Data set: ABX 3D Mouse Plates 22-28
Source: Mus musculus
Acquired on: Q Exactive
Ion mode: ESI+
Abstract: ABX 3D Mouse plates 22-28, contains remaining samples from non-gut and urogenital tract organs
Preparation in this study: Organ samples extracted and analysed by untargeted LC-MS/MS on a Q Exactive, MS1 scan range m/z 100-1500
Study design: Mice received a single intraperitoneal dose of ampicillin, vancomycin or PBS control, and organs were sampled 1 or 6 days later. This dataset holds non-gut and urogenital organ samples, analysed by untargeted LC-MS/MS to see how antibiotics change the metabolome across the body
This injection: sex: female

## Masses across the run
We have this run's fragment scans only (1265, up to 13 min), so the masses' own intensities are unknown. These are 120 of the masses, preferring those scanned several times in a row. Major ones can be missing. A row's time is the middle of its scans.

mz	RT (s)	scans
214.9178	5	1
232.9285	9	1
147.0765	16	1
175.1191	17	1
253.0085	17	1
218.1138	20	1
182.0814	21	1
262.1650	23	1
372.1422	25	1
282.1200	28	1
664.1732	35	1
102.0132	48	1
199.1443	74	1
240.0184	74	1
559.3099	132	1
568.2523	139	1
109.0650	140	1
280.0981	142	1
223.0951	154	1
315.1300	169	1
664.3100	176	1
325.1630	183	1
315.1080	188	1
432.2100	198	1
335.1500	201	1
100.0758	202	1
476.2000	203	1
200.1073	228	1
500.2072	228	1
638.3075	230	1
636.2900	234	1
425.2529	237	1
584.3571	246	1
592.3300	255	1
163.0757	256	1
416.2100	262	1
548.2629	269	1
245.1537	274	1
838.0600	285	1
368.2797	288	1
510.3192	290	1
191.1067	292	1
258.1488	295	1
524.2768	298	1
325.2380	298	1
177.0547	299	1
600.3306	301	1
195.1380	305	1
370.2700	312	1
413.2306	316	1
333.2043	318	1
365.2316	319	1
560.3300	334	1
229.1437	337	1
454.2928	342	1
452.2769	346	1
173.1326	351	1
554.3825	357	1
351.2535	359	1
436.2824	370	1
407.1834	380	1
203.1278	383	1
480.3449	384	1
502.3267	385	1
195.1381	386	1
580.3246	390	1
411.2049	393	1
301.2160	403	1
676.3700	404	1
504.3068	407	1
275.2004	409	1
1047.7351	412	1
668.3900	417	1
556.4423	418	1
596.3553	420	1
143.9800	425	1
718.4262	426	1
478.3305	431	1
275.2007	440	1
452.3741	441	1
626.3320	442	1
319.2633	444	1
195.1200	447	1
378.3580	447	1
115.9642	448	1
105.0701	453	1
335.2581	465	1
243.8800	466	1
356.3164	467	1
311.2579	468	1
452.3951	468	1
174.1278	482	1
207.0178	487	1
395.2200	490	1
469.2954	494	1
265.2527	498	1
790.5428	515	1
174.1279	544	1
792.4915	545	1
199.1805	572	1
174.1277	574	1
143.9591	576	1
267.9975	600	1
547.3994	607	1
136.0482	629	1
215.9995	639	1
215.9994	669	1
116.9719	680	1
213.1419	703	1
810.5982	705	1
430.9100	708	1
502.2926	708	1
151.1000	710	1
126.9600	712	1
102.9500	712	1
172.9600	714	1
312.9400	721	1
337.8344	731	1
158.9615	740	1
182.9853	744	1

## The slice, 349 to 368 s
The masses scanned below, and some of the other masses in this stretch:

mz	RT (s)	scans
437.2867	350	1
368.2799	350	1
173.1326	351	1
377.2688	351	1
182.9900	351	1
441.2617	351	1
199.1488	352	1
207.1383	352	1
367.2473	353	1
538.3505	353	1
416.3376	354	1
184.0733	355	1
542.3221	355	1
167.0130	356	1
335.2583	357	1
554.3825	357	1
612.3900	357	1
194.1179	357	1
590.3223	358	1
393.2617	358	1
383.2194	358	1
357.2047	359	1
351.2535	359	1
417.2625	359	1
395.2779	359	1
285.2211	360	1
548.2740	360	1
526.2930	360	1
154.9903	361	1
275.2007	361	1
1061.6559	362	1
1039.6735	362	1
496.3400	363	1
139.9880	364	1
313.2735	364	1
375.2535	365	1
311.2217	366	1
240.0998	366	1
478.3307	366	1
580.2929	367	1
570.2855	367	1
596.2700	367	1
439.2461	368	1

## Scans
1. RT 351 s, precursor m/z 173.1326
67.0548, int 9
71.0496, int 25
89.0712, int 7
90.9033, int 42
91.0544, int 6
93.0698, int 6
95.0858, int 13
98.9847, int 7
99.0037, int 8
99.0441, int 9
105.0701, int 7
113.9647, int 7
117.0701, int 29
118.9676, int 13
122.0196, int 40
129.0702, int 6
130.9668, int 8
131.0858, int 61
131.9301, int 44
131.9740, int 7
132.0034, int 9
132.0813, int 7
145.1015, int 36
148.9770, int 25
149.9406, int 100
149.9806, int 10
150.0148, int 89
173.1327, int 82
Tentative composition C13H17+. Much of the strong signal is not assigned to this ion.

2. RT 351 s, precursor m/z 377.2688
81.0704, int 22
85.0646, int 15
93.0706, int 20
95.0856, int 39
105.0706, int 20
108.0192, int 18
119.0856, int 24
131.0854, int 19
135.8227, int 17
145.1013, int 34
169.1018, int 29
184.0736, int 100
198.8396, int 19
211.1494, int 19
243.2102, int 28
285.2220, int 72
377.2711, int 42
Tentative formulas, best first: C23H37O4+, score 0.89. Under C23H37O4+: fragments: 285.2220 C20H29O+, 243.2102 C18H27+, 169.1018 C13H13+, 145.1013 C11H13+, 131.0854 C10H11+, 119.0856 C9H11+, 105.0706 C8H9+, 95.0856 C7H11+, 93.0706 C7H9+, 85.0646 C5H9O+, 81.0704 C6H9+.

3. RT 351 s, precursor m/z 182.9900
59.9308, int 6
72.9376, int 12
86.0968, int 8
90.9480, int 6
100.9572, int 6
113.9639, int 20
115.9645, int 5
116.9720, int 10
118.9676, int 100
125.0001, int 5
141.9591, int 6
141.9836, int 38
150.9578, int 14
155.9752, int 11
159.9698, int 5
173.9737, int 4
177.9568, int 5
Reads as inorganic or metal-containing ion.

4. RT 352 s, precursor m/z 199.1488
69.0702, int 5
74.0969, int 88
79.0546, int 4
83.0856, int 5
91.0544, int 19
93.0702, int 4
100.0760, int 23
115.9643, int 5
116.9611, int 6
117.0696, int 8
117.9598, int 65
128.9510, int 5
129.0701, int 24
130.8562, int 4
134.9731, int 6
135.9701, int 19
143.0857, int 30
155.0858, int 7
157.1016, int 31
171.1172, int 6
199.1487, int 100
Tentative composition C15H19+.

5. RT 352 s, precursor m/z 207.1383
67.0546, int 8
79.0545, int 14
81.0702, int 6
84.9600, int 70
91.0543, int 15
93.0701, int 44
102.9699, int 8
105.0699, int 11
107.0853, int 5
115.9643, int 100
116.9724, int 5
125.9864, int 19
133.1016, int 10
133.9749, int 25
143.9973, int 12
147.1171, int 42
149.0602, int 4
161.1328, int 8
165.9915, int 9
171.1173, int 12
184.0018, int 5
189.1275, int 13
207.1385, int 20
Tentative composition C13H19O2+. Much of the strong signal is not assigned to this ion.

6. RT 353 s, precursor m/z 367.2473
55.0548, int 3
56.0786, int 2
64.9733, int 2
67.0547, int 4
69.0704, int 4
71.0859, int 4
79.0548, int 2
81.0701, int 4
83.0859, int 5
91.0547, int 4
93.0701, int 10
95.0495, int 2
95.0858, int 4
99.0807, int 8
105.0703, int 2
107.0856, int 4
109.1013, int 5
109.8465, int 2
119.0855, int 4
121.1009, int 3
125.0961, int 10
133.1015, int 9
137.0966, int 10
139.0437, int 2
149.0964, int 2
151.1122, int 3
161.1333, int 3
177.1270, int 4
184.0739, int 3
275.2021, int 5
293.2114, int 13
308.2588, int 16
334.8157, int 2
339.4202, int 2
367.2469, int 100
Tentative composition C21H35O5+. A better scan would help confirm this.
Peak formulas, by exact mass: 367.2469 precursor; 293.2114 C18H29O3+; 275.2021 C18H27O2+; 177.1270 C12H17O+; 161.1333 C12H17+; 151.1122 C10H15O+; 149.0964 C10H13O+; 137.0966 C9H13O+; 133.1015 C10H13+; 125.0961 C8H13O+; 121.1009 C9H13+; 119.0855 C9H11+; 109.1013 C8H13+; 107.0856 C8H11+; 105.0703 C8H9+; 99.0807 C6H11O+; 95.0858 C7H11+; 95.0495 C6H7O+; 93.0701 C7H9+; 91.0547 C7H7+; 83.0859 C6H11+; 81.0701 C6H9+; 79.0548 C6H7+; 71.0859 C5H11+; 69.0704 C5H9+; 67.0547 C5H7+; 55.0548 C4H7+

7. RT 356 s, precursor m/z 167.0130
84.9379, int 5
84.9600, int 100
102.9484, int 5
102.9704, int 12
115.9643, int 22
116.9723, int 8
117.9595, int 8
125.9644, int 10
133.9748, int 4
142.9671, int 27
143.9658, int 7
Reads as inorganic or metal-containing ion.

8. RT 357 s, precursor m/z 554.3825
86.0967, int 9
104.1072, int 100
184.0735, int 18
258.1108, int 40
A weak lead: LPC 19:0;O, C27H56NO8P, [M+H]+.
Peak formulas, by exact mass: 258.1108 C8H21NO6P+; 184.0735 C5H15NO4P+; 104.1072 C5H14NO+; 86.0967 C5H12N+

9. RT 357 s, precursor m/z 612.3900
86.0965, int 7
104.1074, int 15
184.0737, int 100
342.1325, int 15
Low-mass fragments fit 104.1074 C5H14NO+, 86.0965 C5H12N+.

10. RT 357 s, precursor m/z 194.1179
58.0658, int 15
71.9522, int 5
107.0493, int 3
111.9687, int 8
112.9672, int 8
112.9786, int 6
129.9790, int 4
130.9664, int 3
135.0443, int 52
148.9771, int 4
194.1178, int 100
Tentatively (4-carboxyphenyl)methyl-trimethylazanium, C[N+](C)(C)Cc1ccc(C(=O)O)cc1 (C11H16NO2, [M]+).
Candidates for C11H16NO2 [M]+, with the chance of each: (4-carboxyphenyl)methyl-trimethylazanium, C[N+](C)(C)Cc1ccc(C(=O)O)cc1: 52%; not listed: 48%
Peak formulas, by exact mass: 194.1178 precursor; 135.0443 C8H7O2+; 107.0493 C7H7O+; 58.0658 C3H8N+

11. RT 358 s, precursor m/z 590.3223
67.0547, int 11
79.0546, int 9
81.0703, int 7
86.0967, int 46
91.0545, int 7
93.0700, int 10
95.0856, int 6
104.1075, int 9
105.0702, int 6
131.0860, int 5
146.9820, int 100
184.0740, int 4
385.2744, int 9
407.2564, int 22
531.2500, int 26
A weak lead: LPC 22:6, C30H50NO7P, [M+Na]+.
Peak formulas, by exact mass: 531.2500 C27H41NaO7P+; 385.2744 C25H37O3+; 146.9820 C2H5NaO4P+; 131.0860 C10H11+; 105.0702 C8H9+; 104.1075 C5H14NO+; 95.0856 C7H11+; 93.0700 C7H9+; 91.0545 C7H7+; 86.0967 C5H12N+; 81.0703 C6H9+; 79.0546 C6H7+; 67.0547 C5H7+

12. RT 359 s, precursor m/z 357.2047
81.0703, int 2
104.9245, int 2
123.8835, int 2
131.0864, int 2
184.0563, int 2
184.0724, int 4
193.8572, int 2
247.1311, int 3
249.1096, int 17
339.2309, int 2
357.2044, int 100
Tentative composition C20H30NaO4+.
Peak formulas, by exact mass: 357.2044 precursor; 249.1096 C12H18NaO4+; 247.1311 C13H20NaO3+; 131.0864 C10H11+; 81.0703 C6H9+

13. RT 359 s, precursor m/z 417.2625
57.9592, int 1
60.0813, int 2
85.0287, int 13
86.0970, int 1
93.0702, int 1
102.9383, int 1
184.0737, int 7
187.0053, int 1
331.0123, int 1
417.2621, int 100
Low-mass fragments fit 93.0702 C7H9+, 86.0970 C5H12N+, 85.0287 C4H5O2+, 60.0813 C3H10N+.

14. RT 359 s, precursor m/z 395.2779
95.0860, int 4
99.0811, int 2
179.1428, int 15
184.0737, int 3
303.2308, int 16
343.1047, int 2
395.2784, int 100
Low-mass fragments fit 99.0811 C6H11O+, 95.0860 C7H11+.

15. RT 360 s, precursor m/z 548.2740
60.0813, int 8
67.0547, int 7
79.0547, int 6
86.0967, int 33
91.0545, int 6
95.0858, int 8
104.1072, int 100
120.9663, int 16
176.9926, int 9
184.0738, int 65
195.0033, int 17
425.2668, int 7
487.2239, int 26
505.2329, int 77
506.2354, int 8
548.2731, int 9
A weak lead: LPE 22:6, C27H44NO7P, [M+Na]+.
Peak formulas, by exact mass: 548.2731 precursor; 505.2329 C25H39NaO7P+; 487.2239 C25H37NaO6P+; 195.0033 C3H9NaO6P+; 176.9926 C3H7NaO5P+; 104.1072 C5H14NO+; 95.0858 C7H11+; 91.0545 C7H7+; 86.0967 C5H12N+; 79.0547 C6H7+; 67.0547 C5H7+; 60.0813 C3H10N+

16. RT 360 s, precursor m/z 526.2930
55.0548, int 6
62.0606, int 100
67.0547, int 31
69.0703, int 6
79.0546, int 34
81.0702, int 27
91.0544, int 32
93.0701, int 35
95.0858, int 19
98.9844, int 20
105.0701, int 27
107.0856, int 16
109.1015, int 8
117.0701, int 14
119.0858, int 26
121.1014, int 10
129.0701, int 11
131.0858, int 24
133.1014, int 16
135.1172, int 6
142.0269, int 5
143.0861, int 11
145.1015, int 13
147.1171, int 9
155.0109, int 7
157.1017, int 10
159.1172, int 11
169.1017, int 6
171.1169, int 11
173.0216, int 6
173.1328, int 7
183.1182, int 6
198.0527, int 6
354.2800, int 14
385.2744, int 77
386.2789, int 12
Appears at about the same time as scan 15, and the two masses fit one molecule, C27H44NO7P, as [M+Na]+ there and [M+H]+ here. [M+H]+ of LPE 22:6, C27H44NO7P (rule-based lipid annotation). The chain is known only by its carbons and double bonds.
Peak formulas, by exact mass: 385.2744 C25H37O3+; 354.2800 C24H36NO+; 198.0527 C5H13NO5P+; 183.1182 C14H15+; 173.1328 C13H17+; 173.0216 C3H10O6P+; 171.1169 C13H15+; 169.1017 C13H13+; 159.1172 C12H15+; 157.1017 C12H13+; 155.0109 C3H8O5P+; 147.1171 C11H15+; 145.1015 C11H13+; 143.0861 C11H11+; 142.0269 C2H9NO4P+; 135.1172 C10H15+; 133.1014 C10H13+; 131.0858 C10H11+; 129.0701 C10H9+; 121.1014 C9H13+; 119.0858 C9H11+; 117.0701 C9H9+; 109.1015 C8H13+; 107.0856 C8H11+; 105.0701 C8H9+; 98.9844 H4O4P+; 95.0858 C7H11+; 93.0701 C7H9+; 91.0544 C7H7+; 81.0702 C6H9+; 79.0546 C6H7+; 69.0703 C5H9+; 67.0547 C5H7+; 62.0606 C2H8NO+; 55.0548 C4H7+

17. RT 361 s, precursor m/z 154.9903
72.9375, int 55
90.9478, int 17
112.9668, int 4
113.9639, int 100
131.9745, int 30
Reads as inorganic or metal-containing ion.

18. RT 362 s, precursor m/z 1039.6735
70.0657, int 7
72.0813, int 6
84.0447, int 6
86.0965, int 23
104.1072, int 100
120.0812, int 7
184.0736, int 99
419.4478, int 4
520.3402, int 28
Tentative composition C52H101N2O14P2+.
Peak formulas, by exact mass: 184.0736 C5H15NO4P+; 120.0812 C8H10N+; 104.1072 C5H14NO+; 86.0965 C5H12N+; 84.0447 C4H6NO+; 72.0813 C4H10N+; 70.0657 C4H8N+

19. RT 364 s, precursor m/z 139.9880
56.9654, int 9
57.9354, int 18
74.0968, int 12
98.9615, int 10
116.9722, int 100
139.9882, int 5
Reads as inorganic or metal-containing ion. A better scan would help confirm this.

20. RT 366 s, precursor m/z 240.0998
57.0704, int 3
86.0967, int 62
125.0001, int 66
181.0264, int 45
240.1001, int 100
[M]+ of C8H19NO5P; a weak lead is C[N+](C)(C)CCOP(=O)(O)OCCC=O or something close to it.
Peak formulas, by exact mass: 240.1001 precursor; 181.0264 C5H10O5P+; 125.0001 C2H6O4P+; 86.0967 C5H12N+; 57.0704 C4H9+

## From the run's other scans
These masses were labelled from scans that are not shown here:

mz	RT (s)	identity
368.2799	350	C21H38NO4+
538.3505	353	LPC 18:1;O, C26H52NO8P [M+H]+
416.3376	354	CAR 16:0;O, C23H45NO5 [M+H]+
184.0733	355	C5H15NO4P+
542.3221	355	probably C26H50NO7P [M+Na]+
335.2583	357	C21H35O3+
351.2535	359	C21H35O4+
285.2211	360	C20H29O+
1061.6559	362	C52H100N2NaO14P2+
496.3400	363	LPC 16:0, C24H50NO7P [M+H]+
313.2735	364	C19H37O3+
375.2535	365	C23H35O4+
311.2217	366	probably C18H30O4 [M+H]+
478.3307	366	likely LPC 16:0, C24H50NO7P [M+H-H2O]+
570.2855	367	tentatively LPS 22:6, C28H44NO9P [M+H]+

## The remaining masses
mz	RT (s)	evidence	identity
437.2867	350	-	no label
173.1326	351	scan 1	tentatively C13H17+ (the spectrum may be mixed)
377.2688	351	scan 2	no label
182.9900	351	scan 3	probably an inorganic or metal-containing ion
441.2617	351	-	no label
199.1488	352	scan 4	tentatively C15H19+
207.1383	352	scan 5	tentatively C13H19O2+ (the spectrum may be mixed)
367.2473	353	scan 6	tentatively C21H35O5+
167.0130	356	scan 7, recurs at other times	probably an inorganic or metal-containing ion (perhaps background, or a peak's tail)
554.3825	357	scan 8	tentatively LPC 19:0;O, C27H56NO8P [M+H]+
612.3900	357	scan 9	no label
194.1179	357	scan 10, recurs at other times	tentatively (4-carboxyphenyl)methyl-trimethylazanium, C11H16NO2 [M]+, usually a lab contaminant (perhaps background, or a peak's tail)
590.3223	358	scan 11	tentatively LPC 22:6, C30H50NO7P [M+Na]+
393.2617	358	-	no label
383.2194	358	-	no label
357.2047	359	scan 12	tentatively C20H30NaO4+
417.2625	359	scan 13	no label
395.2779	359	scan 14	no label
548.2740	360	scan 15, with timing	probably [M+Na]+ of the molecule that gives 526.2930 (LPE 22:6)
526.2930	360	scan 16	LPE 22:6, C27H44NO7P [M+H]+
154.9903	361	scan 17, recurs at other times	probably an inorganic or metal-containing ion (perhaps background, or a peak's tail)
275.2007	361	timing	probably [M+H-2H2O]+ of the molecule that gives 311.2217 (C18H30O4)
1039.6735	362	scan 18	tentatively C52H101N2O14P2+
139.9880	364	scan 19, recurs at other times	probably an inorganic or metal-containing ion (perhaps background, or a peak's tail)
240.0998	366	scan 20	tentatively C[N+](C)(C)CCOP(=O)(O)OCCC=O or an isomer, C8H19NO5P [M]+
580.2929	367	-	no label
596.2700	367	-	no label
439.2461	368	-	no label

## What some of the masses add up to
- At 360 s, 2 masses probably come from one molecule, LPE 22:6 (C27H44NO7P): 526.2930 [M+H]+ and 548.2740 [M+Na]+.
- At 366 s, 2 masses probably come from one molecule, C18H30O4: 311.2217 [M+H]+ and 275.2007 [M+H-2H2O]+.